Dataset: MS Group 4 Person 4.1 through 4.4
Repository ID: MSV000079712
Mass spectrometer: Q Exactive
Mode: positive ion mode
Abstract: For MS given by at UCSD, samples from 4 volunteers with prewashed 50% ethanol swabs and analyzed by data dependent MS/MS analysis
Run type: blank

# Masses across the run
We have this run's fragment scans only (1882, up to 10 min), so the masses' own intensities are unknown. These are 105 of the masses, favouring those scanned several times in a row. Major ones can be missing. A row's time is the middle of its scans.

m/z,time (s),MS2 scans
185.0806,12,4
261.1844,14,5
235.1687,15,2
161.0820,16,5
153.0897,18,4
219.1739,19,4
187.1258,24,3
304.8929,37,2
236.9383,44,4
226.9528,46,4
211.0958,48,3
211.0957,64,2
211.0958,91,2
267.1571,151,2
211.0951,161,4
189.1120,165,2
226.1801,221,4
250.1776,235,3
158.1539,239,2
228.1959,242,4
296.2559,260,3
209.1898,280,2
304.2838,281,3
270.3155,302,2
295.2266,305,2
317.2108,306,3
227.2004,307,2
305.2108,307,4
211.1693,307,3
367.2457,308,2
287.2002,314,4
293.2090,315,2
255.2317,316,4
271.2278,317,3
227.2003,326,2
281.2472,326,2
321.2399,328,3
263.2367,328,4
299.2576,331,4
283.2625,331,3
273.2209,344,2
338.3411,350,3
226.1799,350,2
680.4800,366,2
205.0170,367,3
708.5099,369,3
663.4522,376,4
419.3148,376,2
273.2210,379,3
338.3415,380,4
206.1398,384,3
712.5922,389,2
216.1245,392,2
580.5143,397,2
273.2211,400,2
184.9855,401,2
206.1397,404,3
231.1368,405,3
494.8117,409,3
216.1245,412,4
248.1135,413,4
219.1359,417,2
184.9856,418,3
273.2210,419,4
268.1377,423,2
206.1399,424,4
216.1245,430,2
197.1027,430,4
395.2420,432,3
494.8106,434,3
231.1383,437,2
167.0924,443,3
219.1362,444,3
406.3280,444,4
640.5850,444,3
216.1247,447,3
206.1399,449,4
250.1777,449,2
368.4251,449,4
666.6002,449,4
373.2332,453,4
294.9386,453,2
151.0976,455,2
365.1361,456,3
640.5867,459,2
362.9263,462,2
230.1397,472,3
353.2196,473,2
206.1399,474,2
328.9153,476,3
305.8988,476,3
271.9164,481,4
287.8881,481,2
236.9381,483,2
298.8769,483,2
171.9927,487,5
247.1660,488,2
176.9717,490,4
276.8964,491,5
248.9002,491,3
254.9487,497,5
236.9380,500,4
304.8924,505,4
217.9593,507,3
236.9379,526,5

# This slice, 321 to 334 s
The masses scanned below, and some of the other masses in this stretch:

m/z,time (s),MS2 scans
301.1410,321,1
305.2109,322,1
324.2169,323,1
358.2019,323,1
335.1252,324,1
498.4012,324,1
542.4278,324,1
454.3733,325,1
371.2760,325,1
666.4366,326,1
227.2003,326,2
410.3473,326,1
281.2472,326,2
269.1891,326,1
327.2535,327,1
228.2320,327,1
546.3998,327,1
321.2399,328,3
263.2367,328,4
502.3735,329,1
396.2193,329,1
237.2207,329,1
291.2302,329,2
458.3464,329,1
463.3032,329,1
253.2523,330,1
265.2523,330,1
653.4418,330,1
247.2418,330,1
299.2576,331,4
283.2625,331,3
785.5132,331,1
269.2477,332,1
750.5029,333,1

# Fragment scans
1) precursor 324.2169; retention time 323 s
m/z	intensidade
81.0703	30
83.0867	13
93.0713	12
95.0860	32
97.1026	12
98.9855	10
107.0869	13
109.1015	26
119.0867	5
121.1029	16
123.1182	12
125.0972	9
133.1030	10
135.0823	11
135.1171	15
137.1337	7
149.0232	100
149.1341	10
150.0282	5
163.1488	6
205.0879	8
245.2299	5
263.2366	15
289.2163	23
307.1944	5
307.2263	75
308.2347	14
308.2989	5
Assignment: Ion C18H30NO4+, likely [M+NH4]+ of C18H26O4; structure open. Likely class: Benzene and substituted derivatives. A better scan would help confirm this.
Peak assignments:
- 163.1488 = C12H19+ loss of C6H11NO4
- 149.0232 = C8H5O3+
- 137.1337 = C10H17+ loss of C8H13NO4
- 135.1171 = C10H15+ loss of C8H15NO4
- 125.0972 = C8H13O+ loss of C10H17NO3
- 119.0867 = C9H11+
- 109.1015 = C8H13+
- 95.0860 = C7H11+
- 83.0867 = C6H11+
- 81.0703 = C6H9+
Structure candidates for C18H26O4 [M+NH4]+, most likely first:
- 5% Dipentyl phthalate, CCCCCOC(=O)c1ccccc1C(=O)OCCCCC
- 5% 1-O-butyl 2-O-hexyl benzene-1,2-dicarboxylate, CCCCCCOC(=O)c1ccccc1C(=O)OCCCC
- 3% CCCCOC(=O)c1ccccc1C(=O)OCC(CC)CC
- 87% something else

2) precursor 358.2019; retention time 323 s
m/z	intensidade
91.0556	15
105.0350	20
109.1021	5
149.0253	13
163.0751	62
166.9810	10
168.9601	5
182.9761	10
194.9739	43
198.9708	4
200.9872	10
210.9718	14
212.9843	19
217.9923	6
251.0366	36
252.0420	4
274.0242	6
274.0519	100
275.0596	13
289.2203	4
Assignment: Best ion formula, uncertain: C21H28NO4+. Much of the strong signal is not assigned to this ion.

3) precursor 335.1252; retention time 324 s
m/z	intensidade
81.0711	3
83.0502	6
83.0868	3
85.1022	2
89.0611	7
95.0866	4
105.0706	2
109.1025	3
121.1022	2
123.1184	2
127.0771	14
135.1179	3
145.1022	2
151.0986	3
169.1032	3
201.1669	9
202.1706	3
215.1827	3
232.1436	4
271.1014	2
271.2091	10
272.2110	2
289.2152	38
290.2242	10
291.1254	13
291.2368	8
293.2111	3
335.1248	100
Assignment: Composition C19H20NaO4+; not identified further. Another ion of the same compound would help confirm this.

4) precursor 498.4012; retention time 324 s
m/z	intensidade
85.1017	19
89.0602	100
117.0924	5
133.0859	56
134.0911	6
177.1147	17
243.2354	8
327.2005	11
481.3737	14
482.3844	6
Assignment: Tentatively CCCCCCCCCCCOCCOCCOCCOCCOCCOCCOCCO or a related isomer (C25H52O8, [M+NH4]+). Likely class: Organooxygen compounds.
Peak assignments:
- 481.3737 = C25H53O8+ loss of NH3
- 177.1147 = C11H15NO+•
- 133.0859 = C6H13O3+
- 89.0602 = C4H9O2+
- 85.1017 = C6H13+

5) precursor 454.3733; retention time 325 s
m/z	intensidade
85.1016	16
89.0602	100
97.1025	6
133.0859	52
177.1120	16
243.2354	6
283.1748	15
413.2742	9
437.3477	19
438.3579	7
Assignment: Tentatively CCCCCCCCCCCOCCOCCOCCOCCOCCOCCO or a related isomer (C23H48O7, [M+NH4]+). Likely class: Organooxygen compounds.
Peak assignments:
- 437.3477 = C23H49O7+ loss of NH3
- 283.1748 = C12H27O7+ loss of C11H25N
- 177.1120 = C8H17O4+
- 133.0859 = C6H13O3+
- 89.0602 = C4H9O2+
- 85.1016 = C6H13+

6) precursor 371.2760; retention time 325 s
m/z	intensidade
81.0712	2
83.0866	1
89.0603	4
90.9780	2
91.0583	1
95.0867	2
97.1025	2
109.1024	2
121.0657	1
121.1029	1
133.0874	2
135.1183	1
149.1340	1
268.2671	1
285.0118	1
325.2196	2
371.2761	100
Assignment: Composition C19H40NaO5+; not identified further. Another ion of the same compound would help confirm this.

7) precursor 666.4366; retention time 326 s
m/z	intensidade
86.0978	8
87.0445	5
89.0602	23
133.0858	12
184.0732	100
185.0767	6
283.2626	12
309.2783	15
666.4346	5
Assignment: A weak lead: PC 25:1;O2, C33H64NO10P, [M+H]+.
Peak assignments:
- 666.4346 = C33H65NO10P+ (precursor)
- 184.0732 = C5H15NO4P+
- 133.0858 = C6H13O3+
- 89.0602 = C4H9O2+
- 87.0445 = C4H7O2+

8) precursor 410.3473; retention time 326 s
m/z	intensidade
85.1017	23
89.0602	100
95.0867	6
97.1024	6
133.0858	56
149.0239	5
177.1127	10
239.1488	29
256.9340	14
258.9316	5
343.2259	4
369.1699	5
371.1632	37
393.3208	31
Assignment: Tentatively 2-[2-[2-[2-(2-undecoxyethoxy)ethoxy]ethoxy]ethoxy]ethanol, CCCCCCCCCCCOCCOCCOCCOCCOCCO or a related isomer (C21H44O6, [M+NH4]+).
Peak assignments:
- 393.3208 = C21H45O6+ loss of NH3
- 239.1488 = C10H23O6+ loss of C11H25N
- 97.1024 = C7H13+
- 95.0867 = C7H11+
- 85.1017 = C6H13+

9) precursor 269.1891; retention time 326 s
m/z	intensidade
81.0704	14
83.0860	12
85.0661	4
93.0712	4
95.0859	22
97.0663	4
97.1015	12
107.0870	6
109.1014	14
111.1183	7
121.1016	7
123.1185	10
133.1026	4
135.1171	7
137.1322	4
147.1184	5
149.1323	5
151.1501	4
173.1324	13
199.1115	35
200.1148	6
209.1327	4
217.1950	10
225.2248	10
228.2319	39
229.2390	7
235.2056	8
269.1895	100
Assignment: Best ion formula, uncertain: C19H25O+. A better scan would help confirm this.
Peak assignments:
- 269.1895 = C19H25O+ (precursor)
- 209.1327 = C16H17+ loss of C3H8O
- 199.1115 = C14H15O+ loss of C5H10
- 173.1324 = C13H17+ loss of C6H8O
- 149.1323 = C11H17+ loss of C8H8O
- 137.1322 = C10H17+ loss of C9H8O
- 135.1171 = C10H15+ loss of C9H10O
- 121.1016 = C9H13+ loss of C10H12O
- 109.1014 = C8H13+ loss of C11H12O
- 97.1015 = C7H13+ loss of C12H12O
- 95.0859 = C7H11+ loss of C12H14O
- 83.0860 = C6H11+ loss of C13H14O
- 81.0704 = C6H9+ loss of C13H16O

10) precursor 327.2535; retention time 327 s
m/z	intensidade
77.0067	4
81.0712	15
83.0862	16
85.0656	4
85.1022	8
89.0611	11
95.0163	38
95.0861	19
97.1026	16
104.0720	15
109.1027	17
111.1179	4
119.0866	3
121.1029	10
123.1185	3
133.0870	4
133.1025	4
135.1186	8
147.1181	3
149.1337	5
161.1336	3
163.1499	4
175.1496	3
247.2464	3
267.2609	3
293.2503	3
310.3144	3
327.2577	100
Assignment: Small ions: 95.0861 C7H11+, 85.0656 C5H9O+, 83.0862 C6H11+.

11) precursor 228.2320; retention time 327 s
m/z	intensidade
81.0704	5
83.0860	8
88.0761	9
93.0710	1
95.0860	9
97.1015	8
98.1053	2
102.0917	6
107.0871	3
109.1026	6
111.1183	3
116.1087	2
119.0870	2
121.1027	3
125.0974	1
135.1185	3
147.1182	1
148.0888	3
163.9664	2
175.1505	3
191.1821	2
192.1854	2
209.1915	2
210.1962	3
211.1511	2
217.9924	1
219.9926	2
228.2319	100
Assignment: Ion C14H30NO+, likely [M+H]+ of C14H29NO; structure open.

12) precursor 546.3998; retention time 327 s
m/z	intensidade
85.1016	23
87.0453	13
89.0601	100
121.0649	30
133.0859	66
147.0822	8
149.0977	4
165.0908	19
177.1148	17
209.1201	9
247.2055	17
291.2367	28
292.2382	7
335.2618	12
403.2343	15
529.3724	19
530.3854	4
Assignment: Tentatively CCCCCCCCCc1ccc(OCCOCCOCCOCCOCCOCCOCCO)cc1 or a related isomer (C29H52O8, [M+NH4]+). Likely class: Benzene and substituted derivatives.
Peak assignments:
- 403.2343 = C20H35O8+ loss of C9H21N
- 247.2055 = C17H27O+
- 165.0908 = C10H13O2+
- 121.0649 = C8H9O+
- 85.1016 = C6H13+
Structure candidates for C29H52O8 [M+NH4]+, most likely first:
- 22% CCCCCCCCCc1ccc(OCCOCCOCCOCCOCCOCCOCCO)cc1
- 18% CCCCCCC(C)(C)c1ccc(OCCOCCOCCOCCOCCOCCOCCO)cc1
- 60% something else

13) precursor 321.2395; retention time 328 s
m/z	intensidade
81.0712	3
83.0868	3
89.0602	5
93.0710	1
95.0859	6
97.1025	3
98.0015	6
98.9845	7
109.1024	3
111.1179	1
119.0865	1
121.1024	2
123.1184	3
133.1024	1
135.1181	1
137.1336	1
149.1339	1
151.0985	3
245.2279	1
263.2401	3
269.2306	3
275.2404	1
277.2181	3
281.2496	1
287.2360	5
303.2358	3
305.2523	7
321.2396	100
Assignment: Ion C18H34NaO3+, likely [M+Na]+ of C18H34O3; structure open.

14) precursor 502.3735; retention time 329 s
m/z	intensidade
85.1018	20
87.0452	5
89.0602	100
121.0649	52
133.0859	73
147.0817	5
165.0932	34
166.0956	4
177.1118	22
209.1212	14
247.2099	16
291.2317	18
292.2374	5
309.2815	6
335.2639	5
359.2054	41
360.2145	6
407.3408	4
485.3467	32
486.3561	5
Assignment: Ion C27H52NO7+, likely [M+NH4]+ of C27H48O7; structure open.
Peak assignments:
- 485.3467 = C27H49O7+ loss of NH3
- 209.1212 = C15H15N+•
- 147.0817 = C10H11O+
- 121.0649 = C8H9O+
- 87.0452 = C4H7O2+
- 85.1018 = C6H13+
Structure candidates for C27H48O7 [M+NH4]+, most likely first:
- 21% CCCCCCC(C)(C)c1ccc(OCCOCCOCCOCCOCCOCCO)cc1
- 14% CCCCCCCCCc1ccc(OCCOCCOCCOCCOCCOCCO)cc1
- 65% something else

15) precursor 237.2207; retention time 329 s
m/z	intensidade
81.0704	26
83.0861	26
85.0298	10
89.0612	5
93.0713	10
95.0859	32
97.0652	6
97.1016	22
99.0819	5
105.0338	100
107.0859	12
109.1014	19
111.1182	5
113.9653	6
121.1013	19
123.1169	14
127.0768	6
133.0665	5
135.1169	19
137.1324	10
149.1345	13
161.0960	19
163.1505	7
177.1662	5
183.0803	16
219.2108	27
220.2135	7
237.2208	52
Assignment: Composition C16H29O+; not identified further.
Peak assignments:
- 237.2208 = C16H29O+ (precursor)
- 219.2108 = C16H27+ loss of H2O
- 137.1324 = C10H17+ loss of C6H12O
- 135.1169 = C10H15+ loss of C6H14O
- 123.1169 = C9H15+ loss of C7H14O
- 121.1013 = C9H13+ loss of C7H16O
- 109.1014 = C8H13+ loss of C8H16O
- 107.0859 = C8H11+ loss of C8H18O
- 97.1016 = C7H13+ loss of C9H16O
- 97.0652 = C6H9O+ loss of C10H20
- 95.0859 = C7H11+ loss of C9H18O
- 83.0861 = C6H11+ loss of C10H18O
- 81.0704 = C6H9+ loss of C10H20O

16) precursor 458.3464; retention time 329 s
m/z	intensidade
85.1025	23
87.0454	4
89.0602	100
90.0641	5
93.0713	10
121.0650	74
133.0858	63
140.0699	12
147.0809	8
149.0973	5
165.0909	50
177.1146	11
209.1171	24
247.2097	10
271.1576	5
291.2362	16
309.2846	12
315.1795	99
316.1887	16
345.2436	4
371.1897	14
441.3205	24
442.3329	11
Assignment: Ion C25H48NO6+, likely [M+NH4]+ of C25H44O6; structure open. Likely class: Benzene and substituted derivatives.
Peak assignments:
- 345.2436 = C22H33O3+
- 209.1171 = C12H17O3+
- 165.0909 = C10H13O2+
- 149.0973 = C10H13O+
- 147.0809 = C10H11O+
- 121.0650 = C8H9O+
Structure candidates for C25H44O6 [M+NH4]+, most likely first:
- 28% CCCCCCC(C)(C)c1ccc(OCCOCCOCCOCCOCCO)cc1
- 14% CCCCCCCCCc1ccc(OCCOCCOCCOCCOCCO)cc1
- 58% something else

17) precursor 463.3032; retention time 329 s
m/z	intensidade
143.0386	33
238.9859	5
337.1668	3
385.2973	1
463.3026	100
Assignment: Comes out with scan 16, and the two masses fit one molecule, C25H44O6, as [M+NH4]+ there and [M+Na]+ here. So this ion is probably C25H44NaO6+.

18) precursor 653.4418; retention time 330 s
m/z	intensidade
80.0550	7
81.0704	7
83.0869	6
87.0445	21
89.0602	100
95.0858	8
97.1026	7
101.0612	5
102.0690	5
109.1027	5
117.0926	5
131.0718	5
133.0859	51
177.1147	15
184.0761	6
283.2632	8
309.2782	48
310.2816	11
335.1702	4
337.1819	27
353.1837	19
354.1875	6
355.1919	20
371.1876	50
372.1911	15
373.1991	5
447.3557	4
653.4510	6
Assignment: Small ions: 95.0858 C7H11+, 89.0602 C4H9O2+, 87.0445 C4H7O2+, 81.0704 C6H9+. Often a marker: 89.0602 (polyethylene glycol unit); isomers are possible.

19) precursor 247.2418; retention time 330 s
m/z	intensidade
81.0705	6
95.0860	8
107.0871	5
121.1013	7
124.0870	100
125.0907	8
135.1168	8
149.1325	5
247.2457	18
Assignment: Composition C18H31+; not identified further. A better scan would help confirm this. Much of the strong signal is not assigned to this ion.

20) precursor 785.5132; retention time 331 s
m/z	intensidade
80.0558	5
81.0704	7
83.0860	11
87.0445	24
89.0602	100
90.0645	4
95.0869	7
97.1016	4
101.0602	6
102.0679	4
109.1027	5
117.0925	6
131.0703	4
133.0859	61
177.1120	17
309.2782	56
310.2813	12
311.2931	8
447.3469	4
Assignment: Small ions: 101.0602 C5H9O2+, 89.0602 C4H9O2+, 87.0445 C4H7O2+, 83.0860 C6H11+, 81.0704 C6H9+. Often a marker: 89.0602 (polyethylene glycol unit); isomers are possible.

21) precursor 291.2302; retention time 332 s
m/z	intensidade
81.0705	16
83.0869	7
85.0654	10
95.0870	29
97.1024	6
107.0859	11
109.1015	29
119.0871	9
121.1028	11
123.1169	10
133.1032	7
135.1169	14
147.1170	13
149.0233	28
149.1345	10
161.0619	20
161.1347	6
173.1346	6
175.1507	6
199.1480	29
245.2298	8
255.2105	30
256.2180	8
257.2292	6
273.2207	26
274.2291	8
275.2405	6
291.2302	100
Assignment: Precursor loses H2O to 273.2207, 2 H2O to 255.2105. Small ions: 147.1170 C11H15+, 135.1169 C10H15+, 123.1169 C9H15+, 109.1015 C8H13+, 85.0654 C5H9O+, 81.0705 C6H9+.

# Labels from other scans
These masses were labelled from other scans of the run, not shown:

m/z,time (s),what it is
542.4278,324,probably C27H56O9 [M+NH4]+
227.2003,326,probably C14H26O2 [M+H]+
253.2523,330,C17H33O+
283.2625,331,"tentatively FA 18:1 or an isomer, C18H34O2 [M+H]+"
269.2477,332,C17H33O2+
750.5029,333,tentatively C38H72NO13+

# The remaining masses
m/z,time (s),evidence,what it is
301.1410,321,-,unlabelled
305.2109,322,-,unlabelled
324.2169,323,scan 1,probably C18H26O4 [M+NH4]+
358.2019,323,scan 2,tentatively C21H28NO4+ (the spectrum may be mixed)
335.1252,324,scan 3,probably C19H20NaO4+
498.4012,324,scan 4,"tentatively CCCCCCCCCCCOCCOCCOCCOCCOCCOCCOCCO or an isomer, C25H52O8 [M+NH4]+, usually a lab contaminant"
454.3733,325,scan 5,"tentatively CCCCCCCCCCCOCCOCCOCCOCCOCCOCCO or an isomer, C23H48O7 [M+NH4]+, usually a lab contaminant"
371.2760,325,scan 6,probably C19H40NaO5+
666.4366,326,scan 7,"tentatively PC 25:1;O2, C33H64NO10P [M+H]+"
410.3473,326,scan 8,"tentatively 2-[2-[2-[2-(2-undecoxyethoxy)ethoxy]ethoxy]ethoxy]ethanol or an isomer, C21H44O6 [M+NH4]+, usually a lab contaminant"
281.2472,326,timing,probably [M+H-H2O]+ of the molecule that gives 321.2399 (C18H34O3)
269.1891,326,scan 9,tentatively C19H25O+
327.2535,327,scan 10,unlabelled
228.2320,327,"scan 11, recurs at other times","probably C14H29NO [M+H]+ (perhaps background, or a peak's tail)"
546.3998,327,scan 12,"tentatively CCCCCCCCCc1ccc(OCCOCCOCCOCCOCCOCCOCCO)cc1 or an isomer, C29H52O8 [M+NH4]+, usually a lab contaminant"
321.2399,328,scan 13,probably C18H34O3 [M+Na]+
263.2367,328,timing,probably [M+H-2H2O]+ of the molecule that gives 321.2399 (C18H34O3)
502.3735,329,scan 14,probably C27H48O7 [M+NH4]+
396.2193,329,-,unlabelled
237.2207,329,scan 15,C16H29O+
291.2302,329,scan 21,unlabelled
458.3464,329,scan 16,probably C25H44O6 [M+NH4]+
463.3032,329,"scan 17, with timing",probably [M+Na]+ of the molecule that gives 458.3464 (C25H44O6)
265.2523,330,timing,probably [M+H-H2O]+ of the molecule that gives 283.2625 (tentatively FA 18:1 or an isomer)
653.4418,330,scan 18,unlabelled
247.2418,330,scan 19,probably C18H31+ (the spectrum may be mixed)
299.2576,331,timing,probably [M+H]+ of the molecule that gives 321.2399 (C18H34O3)
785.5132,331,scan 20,unlabelled

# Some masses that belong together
- At 328 s, 4 masses probably come from one molecule, C18H34O3: 321.2399 [M+Na]+, 299.2576 [M+H]+, 281.2472 [M+H-H2O]+ and 263.2367 [M+H-2H2O]+.
- At 329 s, 2 masses probably come from one molecule, C25H44O6: 458.3464 [M+NH4]+ and 463.3032 [M+Na]+.
- At 331 s, 2 masses probably come from one molecule, tentatively FA 18:1 or an isomer (C18H34O2): 283.2625 [M+H]+ and 265.2523 [M+H-H2O]+.